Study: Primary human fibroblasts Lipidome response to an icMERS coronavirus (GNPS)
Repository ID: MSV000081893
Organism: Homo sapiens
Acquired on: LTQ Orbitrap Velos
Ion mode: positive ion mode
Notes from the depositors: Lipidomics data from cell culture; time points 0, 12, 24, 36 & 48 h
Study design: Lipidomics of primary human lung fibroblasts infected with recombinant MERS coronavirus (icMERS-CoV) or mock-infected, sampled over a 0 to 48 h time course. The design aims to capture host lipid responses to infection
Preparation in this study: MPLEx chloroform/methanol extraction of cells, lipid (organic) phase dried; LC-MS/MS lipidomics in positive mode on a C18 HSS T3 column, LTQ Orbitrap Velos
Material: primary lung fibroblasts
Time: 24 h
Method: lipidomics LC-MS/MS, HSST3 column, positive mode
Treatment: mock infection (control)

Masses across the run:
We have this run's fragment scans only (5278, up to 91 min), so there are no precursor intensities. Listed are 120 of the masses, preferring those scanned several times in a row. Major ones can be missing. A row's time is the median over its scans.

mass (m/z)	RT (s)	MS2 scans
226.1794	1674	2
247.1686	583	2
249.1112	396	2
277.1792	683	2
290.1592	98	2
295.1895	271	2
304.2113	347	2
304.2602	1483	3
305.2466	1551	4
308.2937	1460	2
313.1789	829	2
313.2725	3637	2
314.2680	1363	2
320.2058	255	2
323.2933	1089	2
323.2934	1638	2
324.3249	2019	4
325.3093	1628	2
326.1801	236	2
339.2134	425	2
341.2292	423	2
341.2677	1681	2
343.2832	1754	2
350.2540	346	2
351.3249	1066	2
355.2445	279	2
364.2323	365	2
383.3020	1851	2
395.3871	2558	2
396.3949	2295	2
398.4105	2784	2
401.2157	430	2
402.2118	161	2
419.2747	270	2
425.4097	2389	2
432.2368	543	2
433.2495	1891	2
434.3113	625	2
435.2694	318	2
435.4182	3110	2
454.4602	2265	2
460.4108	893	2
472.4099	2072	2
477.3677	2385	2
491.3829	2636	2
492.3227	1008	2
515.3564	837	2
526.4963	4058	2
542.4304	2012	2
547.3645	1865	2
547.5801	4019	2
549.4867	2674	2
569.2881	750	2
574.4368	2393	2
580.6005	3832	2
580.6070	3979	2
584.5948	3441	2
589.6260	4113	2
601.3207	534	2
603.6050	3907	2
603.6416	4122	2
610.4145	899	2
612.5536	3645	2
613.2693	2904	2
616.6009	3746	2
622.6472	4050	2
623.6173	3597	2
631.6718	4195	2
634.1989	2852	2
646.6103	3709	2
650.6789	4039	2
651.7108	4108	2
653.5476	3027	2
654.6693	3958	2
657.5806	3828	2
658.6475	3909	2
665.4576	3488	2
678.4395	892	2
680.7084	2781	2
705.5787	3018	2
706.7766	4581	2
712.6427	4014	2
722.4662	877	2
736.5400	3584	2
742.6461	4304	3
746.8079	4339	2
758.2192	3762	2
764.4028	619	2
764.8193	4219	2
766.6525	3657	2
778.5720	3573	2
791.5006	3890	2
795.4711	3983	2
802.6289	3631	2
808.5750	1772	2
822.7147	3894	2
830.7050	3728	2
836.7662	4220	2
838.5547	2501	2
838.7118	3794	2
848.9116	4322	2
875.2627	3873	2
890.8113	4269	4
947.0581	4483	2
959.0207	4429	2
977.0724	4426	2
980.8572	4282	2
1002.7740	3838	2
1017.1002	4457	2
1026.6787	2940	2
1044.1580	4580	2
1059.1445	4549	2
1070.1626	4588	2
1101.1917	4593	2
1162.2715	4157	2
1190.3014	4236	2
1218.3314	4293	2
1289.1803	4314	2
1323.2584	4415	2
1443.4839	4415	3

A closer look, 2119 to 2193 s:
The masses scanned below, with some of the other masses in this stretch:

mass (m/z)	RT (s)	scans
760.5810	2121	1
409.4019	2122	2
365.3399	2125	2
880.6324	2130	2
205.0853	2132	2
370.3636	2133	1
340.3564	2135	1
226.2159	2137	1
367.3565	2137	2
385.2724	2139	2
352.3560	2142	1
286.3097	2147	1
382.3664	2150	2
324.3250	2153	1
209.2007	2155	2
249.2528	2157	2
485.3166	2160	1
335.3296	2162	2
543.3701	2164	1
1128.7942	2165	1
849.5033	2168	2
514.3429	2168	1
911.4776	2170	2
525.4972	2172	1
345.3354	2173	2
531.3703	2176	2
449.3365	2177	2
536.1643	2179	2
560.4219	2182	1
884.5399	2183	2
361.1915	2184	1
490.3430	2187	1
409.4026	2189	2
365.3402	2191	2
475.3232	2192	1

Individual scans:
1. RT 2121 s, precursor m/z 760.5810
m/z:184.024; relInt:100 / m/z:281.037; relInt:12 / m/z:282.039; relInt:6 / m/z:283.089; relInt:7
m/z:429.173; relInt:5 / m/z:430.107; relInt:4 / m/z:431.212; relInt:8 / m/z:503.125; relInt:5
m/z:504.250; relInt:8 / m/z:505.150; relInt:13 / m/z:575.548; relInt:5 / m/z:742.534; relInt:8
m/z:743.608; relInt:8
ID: Ion formula probably C42H83NO8P+.
Peak assignments: 184.024 = C7H6NO5+; 575.548 = C35H76O3P+

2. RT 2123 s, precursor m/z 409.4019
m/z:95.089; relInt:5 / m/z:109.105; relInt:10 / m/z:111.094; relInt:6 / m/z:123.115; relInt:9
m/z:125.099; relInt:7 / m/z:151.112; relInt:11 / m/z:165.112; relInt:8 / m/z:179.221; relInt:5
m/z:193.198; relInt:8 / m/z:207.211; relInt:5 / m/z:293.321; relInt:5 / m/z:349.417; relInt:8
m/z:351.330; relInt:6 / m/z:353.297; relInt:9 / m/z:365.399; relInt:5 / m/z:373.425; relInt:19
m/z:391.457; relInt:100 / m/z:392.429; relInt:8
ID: The ion is C27H53O2+. A better scan would help confirm this. Some main peaks are unassigned, so the spectrum may be mixed.

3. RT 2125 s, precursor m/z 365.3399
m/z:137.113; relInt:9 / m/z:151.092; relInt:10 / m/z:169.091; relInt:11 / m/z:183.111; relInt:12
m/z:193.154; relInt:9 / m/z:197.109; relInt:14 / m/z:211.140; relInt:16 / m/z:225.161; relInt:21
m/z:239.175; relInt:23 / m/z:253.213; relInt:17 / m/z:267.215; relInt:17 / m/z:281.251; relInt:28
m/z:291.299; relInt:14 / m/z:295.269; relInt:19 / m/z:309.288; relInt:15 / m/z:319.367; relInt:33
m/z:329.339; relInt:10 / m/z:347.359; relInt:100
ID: The ion is C24H45O2+. A better scan would help confirm this. Some main peaks are unassigned, so the spectrum may be mixed.

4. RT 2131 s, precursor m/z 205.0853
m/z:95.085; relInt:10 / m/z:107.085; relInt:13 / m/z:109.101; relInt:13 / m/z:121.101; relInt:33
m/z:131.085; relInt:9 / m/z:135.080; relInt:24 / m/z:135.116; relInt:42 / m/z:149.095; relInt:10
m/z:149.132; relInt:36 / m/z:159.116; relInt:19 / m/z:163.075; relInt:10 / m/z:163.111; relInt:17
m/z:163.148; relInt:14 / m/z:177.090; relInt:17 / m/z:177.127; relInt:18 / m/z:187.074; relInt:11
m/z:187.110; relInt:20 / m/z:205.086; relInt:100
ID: The ion is C12H13O3+.

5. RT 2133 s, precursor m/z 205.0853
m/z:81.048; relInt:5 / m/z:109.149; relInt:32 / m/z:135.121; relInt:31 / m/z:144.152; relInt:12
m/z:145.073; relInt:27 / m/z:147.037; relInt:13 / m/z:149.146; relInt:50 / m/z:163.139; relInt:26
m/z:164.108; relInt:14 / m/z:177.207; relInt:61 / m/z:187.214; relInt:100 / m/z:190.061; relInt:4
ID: The ion is C12H13O3+. A better scan would help confirm this. Some main peaks are unassigned, so the spectrum may be mixed.

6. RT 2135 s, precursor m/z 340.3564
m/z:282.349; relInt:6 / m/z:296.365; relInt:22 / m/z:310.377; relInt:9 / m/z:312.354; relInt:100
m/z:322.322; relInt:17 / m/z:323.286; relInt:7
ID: Ion formula probably C22H46NO+. A better scan would help confirm this. Some main peaks are unassigned, so the spectrum may be mixed.

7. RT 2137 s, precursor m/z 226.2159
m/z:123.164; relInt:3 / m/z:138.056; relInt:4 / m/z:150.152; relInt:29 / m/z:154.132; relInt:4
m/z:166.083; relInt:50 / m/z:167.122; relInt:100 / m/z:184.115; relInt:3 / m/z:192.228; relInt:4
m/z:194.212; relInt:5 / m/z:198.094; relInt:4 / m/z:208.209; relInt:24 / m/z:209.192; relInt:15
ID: Ion formula probably C14H28NO+. A better scan would help confirm this. Some main peaks are unassigned, so the spectrum may be mixed.

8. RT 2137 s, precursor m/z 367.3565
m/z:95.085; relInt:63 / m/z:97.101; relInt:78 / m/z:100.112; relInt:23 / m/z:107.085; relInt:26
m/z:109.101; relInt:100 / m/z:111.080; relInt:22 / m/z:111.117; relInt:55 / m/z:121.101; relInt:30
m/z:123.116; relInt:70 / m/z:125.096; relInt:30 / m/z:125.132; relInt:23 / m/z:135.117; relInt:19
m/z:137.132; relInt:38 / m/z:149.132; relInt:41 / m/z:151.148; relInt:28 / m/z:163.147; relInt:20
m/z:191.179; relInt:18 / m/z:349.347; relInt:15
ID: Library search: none. No formula scored well. Neutral losses: H2O to 349.347. Small ions: 163.147 C12H19+, 151.148 C11H19+, 149.132 C11H17+, 137.132 C10H17+, 135.117 C10H15+, 125.132 C9H17+, 123.116 C9H15+, 121.101 C9H13+, 111.117 C8H15+, 109.101 C8H13+, 107.085 C8H11+, 100.112 C6H14N+, 97.101 C7H13+, 95.085 C7H11+.

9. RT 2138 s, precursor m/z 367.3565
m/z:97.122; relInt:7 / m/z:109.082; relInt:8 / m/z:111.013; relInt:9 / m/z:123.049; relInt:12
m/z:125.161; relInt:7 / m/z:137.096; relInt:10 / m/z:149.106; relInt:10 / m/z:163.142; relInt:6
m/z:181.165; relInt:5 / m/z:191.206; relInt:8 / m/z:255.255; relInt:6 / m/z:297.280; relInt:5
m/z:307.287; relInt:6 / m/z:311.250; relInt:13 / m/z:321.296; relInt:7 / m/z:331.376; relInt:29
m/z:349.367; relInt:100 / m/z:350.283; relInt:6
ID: The ion is C24H47O2+. A better scan would help confirm this. Some main peaks are unassigned, so the spectrum may be mixed.

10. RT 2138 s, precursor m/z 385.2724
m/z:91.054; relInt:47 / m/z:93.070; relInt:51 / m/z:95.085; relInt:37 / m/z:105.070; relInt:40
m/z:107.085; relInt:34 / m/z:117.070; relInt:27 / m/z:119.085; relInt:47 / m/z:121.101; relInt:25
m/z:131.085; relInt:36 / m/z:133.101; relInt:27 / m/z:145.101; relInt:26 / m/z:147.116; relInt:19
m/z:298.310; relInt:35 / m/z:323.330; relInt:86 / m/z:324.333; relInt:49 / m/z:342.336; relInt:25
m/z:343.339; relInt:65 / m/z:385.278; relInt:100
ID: Ion formula probably C25H37O3+.
Peak assignments: 91.054 = C7H7+; 93.070 = C7H9+; 95.085 = C7H11+; 105.070 = C8H9+; 107.085 = C8H11+; 117.070 = C9H9+; 119.085 = C9H11+; 121.101 = C9H13+; 131.085 = C10H11+; 133.101 = C10H13+; 145.101 = C11H13+; 147.116 = C11H15+

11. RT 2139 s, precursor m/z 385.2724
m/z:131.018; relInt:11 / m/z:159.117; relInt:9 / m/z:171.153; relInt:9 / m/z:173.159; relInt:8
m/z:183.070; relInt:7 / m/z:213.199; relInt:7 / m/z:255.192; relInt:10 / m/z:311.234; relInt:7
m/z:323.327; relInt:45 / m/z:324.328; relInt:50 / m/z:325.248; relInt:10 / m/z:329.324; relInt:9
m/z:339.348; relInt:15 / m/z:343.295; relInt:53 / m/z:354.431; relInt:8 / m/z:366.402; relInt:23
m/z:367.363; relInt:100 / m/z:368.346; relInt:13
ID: Ion formula probably C25H37O3+. A better scan would help confirm this. Some main peaks are unassigned, so the spectrum may be mixed.

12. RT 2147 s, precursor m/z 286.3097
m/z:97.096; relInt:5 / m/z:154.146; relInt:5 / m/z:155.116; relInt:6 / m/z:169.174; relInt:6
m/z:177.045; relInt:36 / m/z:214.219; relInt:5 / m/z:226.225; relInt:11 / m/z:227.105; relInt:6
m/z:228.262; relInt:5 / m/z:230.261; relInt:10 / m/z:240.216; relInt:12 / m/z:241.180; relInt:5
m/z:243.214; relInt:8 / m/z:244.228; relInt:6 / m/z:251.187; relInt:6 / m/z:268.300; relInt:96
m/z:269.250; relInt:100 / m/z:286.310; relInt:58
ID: C18H40NO+; most likely C18H39NO as [M+H]+. No structure assigned.

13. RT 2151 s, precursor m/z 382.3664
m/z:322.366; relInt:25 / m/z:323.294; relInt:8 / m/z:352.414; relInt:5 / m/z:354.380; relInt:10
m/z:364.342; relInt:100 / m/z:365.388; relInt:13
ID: Ion formula probably C24H48NO2+. Some main peaks are unassigned, so the spectrum may be mixed.

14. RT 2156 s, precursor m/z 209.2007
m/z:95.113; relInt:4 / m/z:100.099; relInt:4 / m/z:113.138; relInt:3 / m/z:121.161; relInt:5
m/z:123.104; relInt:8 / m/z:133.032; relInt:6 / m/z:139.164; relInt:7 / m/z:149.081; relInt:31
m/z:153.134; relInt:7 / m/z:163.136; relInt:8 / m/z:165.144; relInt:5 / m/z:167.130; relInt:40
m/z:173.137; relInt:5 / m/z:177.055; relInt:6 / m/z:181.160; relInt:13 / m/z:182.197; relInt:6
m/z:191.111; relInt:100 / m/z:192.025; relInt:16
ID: The ion is C13H25N2+. A better scan would help confirm this. Some main peaks are unassigned, so the spectrum may be mixed.

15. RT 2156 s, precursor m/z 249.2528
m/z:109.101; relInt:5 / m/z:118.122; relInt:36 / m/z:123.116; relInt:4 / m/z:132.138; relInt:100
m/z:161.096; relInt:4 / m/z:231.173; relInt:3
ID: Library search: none. No formula scored well. Small ions: 132.138 C7H18NO+, 118.122 C6H16NO+.

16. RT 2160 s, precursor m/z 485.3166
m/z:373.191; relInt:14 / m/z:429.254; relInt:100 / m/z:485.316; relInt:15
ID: Ion formula probably C30H46O3P+.
Peak assignments: 373.191 = C22H30O3P+; 429.254 = C26H38O3P+ (C4H8 lost); 485.316 = C30H46O3P+ (precursor)

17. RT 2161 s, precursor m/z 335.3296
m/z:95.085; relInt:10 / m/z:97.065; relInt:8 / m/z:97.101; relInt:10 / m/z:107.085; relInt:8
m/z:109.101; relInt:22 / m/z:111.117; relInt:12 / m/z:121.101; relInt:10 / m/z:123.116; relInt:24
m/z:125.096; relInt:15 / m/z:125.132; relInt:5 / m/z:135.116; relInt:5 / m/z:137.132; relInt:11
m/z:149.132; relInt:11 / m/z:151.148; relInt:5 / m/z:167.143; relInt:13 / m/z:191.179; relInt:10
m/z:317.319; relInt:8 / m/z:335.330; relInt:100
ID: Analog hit: Lactobacillic acid | CCCCCCC1CC1CCCCCCCCCC(=O)O | [M+H-H2O]+ | delta +56.0626 | +C4H8. Ion formula C23H43O+. The scaffold is a hypothesis.
Peak assignments: 95.085 = C7H11+; 97.065 = C6H9O+; 97.101 = C7H13+; 107.085 = C8H11+; 109.101 = C8H13+; 111.117 = C8H15+; 121.101 = C9H13+; 123.116 = C9H15+; 125.096 = C8H13O+; 125.132 = C9H17+; 135.116 = C10H15+; 137.132 = C10H17+; 149.132 = C11H17+; 151.148 = C11H19+; 167.143 = C11H19O+; 191.179 = C14H23+; 317.319 = C23H41+ (H2O lost); 335.330 = C23H43O+ (precursor)

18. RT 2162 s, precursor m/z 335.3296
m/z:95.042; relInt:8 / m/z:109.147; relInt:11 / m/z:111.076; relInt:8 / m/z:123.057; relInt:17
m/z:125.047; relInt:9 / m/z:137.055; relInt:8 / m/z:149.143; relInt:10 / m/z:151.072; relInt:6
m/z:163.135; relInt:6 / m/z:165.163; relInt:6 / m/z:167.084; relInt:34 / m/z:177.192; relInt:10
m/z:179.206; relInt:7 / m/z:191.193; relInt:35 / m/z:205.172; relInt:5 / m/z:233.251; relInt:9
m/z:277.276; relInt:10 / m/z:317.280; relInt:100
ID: The ion is C23H43O+. A better scan would help confirm this. Some main peaks are unassigned, so the spectrum may be mixed.

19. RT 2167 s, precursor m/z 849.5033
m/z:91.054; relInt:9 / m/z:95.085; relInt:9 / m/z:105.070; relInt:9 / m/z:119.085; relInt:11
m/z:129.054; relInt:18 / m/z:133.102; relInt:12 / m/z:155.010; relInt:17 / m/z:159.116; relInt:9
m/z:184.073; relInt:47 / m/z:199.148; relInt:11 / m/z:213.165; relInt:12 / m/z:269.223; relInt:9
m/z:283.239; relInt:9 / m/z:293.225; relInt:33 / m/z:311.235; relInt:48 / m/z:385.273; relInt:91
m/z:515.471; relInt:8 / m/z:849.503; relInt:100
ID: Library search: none. No formula scored well. Small ions: 159.116 C12H15+, 119.085 C9H11+, 105.070 C8H9+, 95.085 C7H11+, 91.054 C7H7+.

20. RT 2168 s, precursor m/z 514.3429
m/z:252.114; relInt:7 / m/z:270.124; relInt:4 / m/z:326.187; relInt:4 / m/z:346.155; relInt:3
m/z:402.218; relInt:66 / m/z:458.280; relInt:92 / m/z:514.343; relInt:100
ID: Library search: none. Tentative formulas, best first: C31H49NO3P+, score 0.21. Neutral losses: C4H8 to 458.280.

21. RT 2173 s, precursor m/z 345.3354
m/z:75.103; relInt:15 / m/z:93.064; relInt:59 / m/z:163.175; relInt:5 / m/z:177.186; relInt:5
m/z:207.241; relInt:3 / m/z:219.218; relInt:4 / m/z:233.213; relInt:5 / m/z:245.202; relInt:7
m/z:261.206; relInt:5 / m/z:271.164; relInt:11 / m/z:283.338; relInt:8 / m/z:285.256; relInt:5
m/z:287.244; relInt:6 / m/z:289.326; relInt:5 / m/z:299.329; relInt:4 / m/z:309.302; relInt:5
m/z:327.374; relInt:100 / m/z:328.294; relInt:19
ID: Ion formula probably C21H45O3+. Some main peaks are unassigned, so the spectrum may be mixed.

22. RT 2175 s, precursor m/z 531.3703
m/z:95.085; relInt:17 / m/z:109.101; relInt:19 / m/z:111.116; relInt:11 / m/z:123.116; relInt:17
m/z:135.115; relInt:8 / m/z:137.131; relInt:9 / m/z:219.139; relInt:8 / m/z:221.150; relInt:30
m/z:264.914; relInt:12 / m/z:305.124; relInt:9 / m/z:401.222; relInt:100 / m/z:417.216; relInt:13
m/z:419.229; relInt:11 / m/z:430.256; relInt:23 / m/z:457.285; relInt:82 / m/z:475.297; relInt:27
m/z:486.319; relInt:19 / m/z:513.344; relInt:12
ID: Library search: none. No formula scored well. Small ions: 137.131 C10H17+, 123.116 C9H15+, 111.116 C8H15+, 109.101 C8H13+, 95.085 C7H11+.

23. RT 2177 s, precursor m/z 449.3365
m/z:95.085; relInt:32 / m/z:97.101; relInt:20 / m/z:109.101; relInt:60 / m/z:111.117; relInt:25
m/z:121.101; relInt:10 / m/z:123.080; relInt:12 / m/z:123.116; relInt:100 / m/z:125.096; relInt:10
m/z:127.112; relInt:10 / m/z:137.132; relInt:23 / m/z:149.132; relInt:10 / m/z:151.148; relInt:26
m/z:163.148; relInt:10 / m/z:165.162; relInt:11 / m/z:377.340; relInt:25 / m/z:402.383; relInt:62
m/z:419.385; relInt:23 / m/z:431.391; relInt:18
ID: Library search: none. No formula scored well. Small ions: 165.162 C12H21+, 163.148 C12H19+, 151.148 C11H19+, 149.132 C11H17+, 137.132 C10H17+, 127.112 C8H15O+, 123.116 C9H15+, 123.080 C8H11O+, 121.101 C9H13+, 111.117 C8H15+, 109.101 C8H13+, 97.101 C7H13+, 95.085 C7H11+.

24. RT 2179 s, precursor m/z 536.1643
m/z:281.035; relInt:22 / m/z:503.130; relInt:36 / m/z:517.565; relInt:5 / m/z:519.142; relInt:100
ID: Likely siloxane background ion. A better scan would help confirm this.

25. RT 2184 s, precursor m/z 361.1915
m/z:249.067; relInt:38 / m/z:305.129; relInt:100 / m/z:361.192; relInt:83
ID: C21H30O3P+; most likely C21H29O3P as [M+H]+. No structure assigned.
Candidates for C21H29O3P [M+H]+, with the chance of each: CC(C)(C)c1ccc(OP(C)(=O)Oc2ccc(C(C)(C)C)cc2)cc1: 20%; CC(C)(C)c1ccccc1OP(C)(=O)Oc1ccccc1C(C)(C)C (in silico): 4%; none of these: 76%
Peak assignments: 249.067 = C13H14O3P+; 305.129 = C17H22O3P+ (C4H8 lost); 361.192 = C21H30O3P+ (precursor)

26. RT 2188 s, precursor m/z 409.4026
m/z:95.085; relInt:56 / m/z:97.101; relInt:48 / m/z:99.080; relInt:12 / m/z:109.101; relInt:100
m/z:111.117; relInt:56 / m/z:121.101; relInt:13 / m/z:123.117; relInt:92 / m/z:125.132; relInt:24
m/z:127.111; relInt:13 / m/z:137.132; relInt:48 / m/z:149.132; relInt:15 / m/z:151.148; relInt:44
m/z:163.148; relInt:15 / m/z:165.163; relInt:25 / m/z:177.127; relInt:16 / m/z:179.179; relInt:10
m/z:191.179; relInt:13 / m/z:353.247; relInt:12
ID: C27H53O2+; most likely C27H52O2 as [M+H]+. No structure assigned.
Peak assignments: 95.085 = C7H11+; 97.101 = C7H13+; 99.080 = C6H11O+; 109.101 = C8H13+; 111.117 = C8H15+; 121.101 = C9H13+; 123.117 = C9H15+; 125.132 = C9H17+; 127.111 = C8H15O+; 137.132 = C10H17+; 149.132 = C11H17+; 151.148 = C11H19+; 163.148 = C12H19+; 165.163 = C12H21+; 179.179 = C13H23+; 191.179 = C14H23+

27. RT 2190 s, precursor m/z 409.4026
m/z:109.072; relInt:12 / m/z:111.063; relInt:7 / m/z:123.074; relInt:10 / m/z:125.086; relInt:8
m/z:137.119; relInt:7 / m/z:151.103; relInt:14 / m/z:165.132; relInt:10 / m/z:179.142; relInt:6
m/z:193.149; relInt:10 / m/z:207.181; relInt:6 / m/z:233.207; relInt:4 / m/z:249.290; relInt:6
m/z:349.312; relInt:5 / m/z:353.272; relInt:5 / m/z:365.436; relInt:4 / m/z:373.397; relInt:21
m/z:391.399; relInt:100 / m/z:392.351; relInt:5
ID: The ion is C27H53O2+. A better scan would help confirm this. Some main peaks are unassigned, so the spectrum may be mixed.

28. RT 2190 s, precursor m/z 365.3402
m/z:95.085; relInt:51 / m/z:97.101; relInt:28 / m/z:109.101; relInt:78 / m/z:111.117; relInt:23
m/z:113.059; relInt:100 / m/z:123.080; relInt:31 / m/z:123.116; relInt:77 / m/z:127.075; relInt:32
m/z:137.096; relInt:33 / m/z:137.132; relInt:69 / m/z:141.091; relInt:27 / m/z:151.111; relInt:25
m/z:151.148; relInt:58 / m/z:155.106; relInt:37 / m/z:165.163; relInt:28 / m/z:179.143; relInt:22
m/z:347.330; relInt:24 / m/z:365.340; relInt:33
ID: The ion is C24H45O2+.
Peak assignments: 95.085 = C7H11+; 97.101 = C7H13+; 109.101 = C8H13+; 111.117 = C8H15+; 113.059 = C6H9O2+; 123.080 = C8H11O+; 123.116 = C9H15+; 127.075 = C7H11O2+; 137.096 = C9H13O+; 137.132 = C10H17+; 141.091 = C8H13O2+; 151.111 = C10H15O+; 151.148 = C11H19+; 155.106 = C9H15O2+; 165.163 = C12H21+; 179.143 = C12H19O+; 347.330 = C24H43O+ (H2O lost); 365.340 = C24H45O2+ (precursor)

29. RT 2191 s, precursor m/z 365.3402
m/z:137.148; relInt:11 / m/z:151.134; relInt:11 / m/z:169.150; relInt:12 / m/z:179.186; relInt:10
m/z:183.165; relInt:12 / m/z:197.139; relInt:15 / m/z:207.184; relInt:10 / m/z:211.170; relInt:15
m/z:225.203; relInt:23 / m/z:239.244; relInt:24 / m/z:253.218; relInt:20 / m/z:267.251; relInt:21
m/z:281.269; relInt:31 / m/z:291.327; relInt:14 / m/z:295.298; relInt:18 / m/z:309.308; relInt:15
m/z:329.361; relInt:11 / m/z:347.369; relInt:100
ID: The ion is C24H45O2+. A better scan would help confirm this. Some main peaks are unassigned, so the spectrum may be mixed.

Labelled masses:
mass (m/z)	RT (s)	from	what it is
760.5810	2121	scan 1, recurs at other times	tentatively C42H83NO8P+ (perhaps background, or a peak's tail)
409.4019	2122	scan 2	probably C27H53O2+ (the spectrum may be mixed)
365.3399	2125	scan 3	probably C24H45O2+ (the spectrum may be mixed)
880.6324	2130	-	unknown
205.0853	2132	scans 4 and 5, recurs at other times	probably C12H13O3+ (perhaps background, or a peak's tail)
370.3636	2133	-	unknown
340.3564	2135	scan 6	tentatively C22H46NO+ (the spectrum may be mixed)
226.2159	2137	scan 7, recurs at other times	tentatively C14H28NO+ (the spectrum may be mixed) (perhaps background, or a peak's tail)
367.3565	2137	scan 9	probably C24H47O2+ (the spectrum may be mixed)
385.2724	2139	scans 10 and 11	tentatively C25H37O3+
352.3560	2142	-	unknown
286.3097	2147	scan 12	probably C18H39NO [M+H]+
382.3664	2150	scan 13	tentatively C24H48NO2+ (the spectrum may be mixed)
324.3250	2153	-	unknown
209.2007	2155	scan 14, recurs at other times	probably C13H25N2+ (the spectrum may be mixed) (perhaps background, or a peak's tail)
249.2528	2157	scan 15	unknown
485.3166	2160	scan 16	tentatively C30H46O3P+
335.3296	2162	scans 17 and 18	C23H43O+
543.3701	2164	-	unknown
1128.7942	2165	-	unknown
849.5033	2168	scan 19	unknown
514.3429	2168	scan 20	unknown
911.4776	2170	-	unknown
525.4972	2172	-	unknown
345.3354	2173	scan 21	tentatively C21H45O3+ (the spectrum may be mixed)
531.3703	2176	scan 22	unknown
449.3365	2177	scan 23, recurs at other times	unknown (perhaps background, or a peak's tail)
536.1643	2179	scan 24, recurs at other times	probably a siloxane background ion (perhaps background, or a peak's tail)
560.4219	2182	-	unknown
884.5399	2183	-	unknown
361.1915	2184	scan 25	probably C21H29O3P [M+H]+
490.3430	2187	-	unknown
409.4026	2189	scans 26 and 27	probably C27H52O2 [M+H]+
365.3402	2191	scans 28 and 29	C24H45O2+
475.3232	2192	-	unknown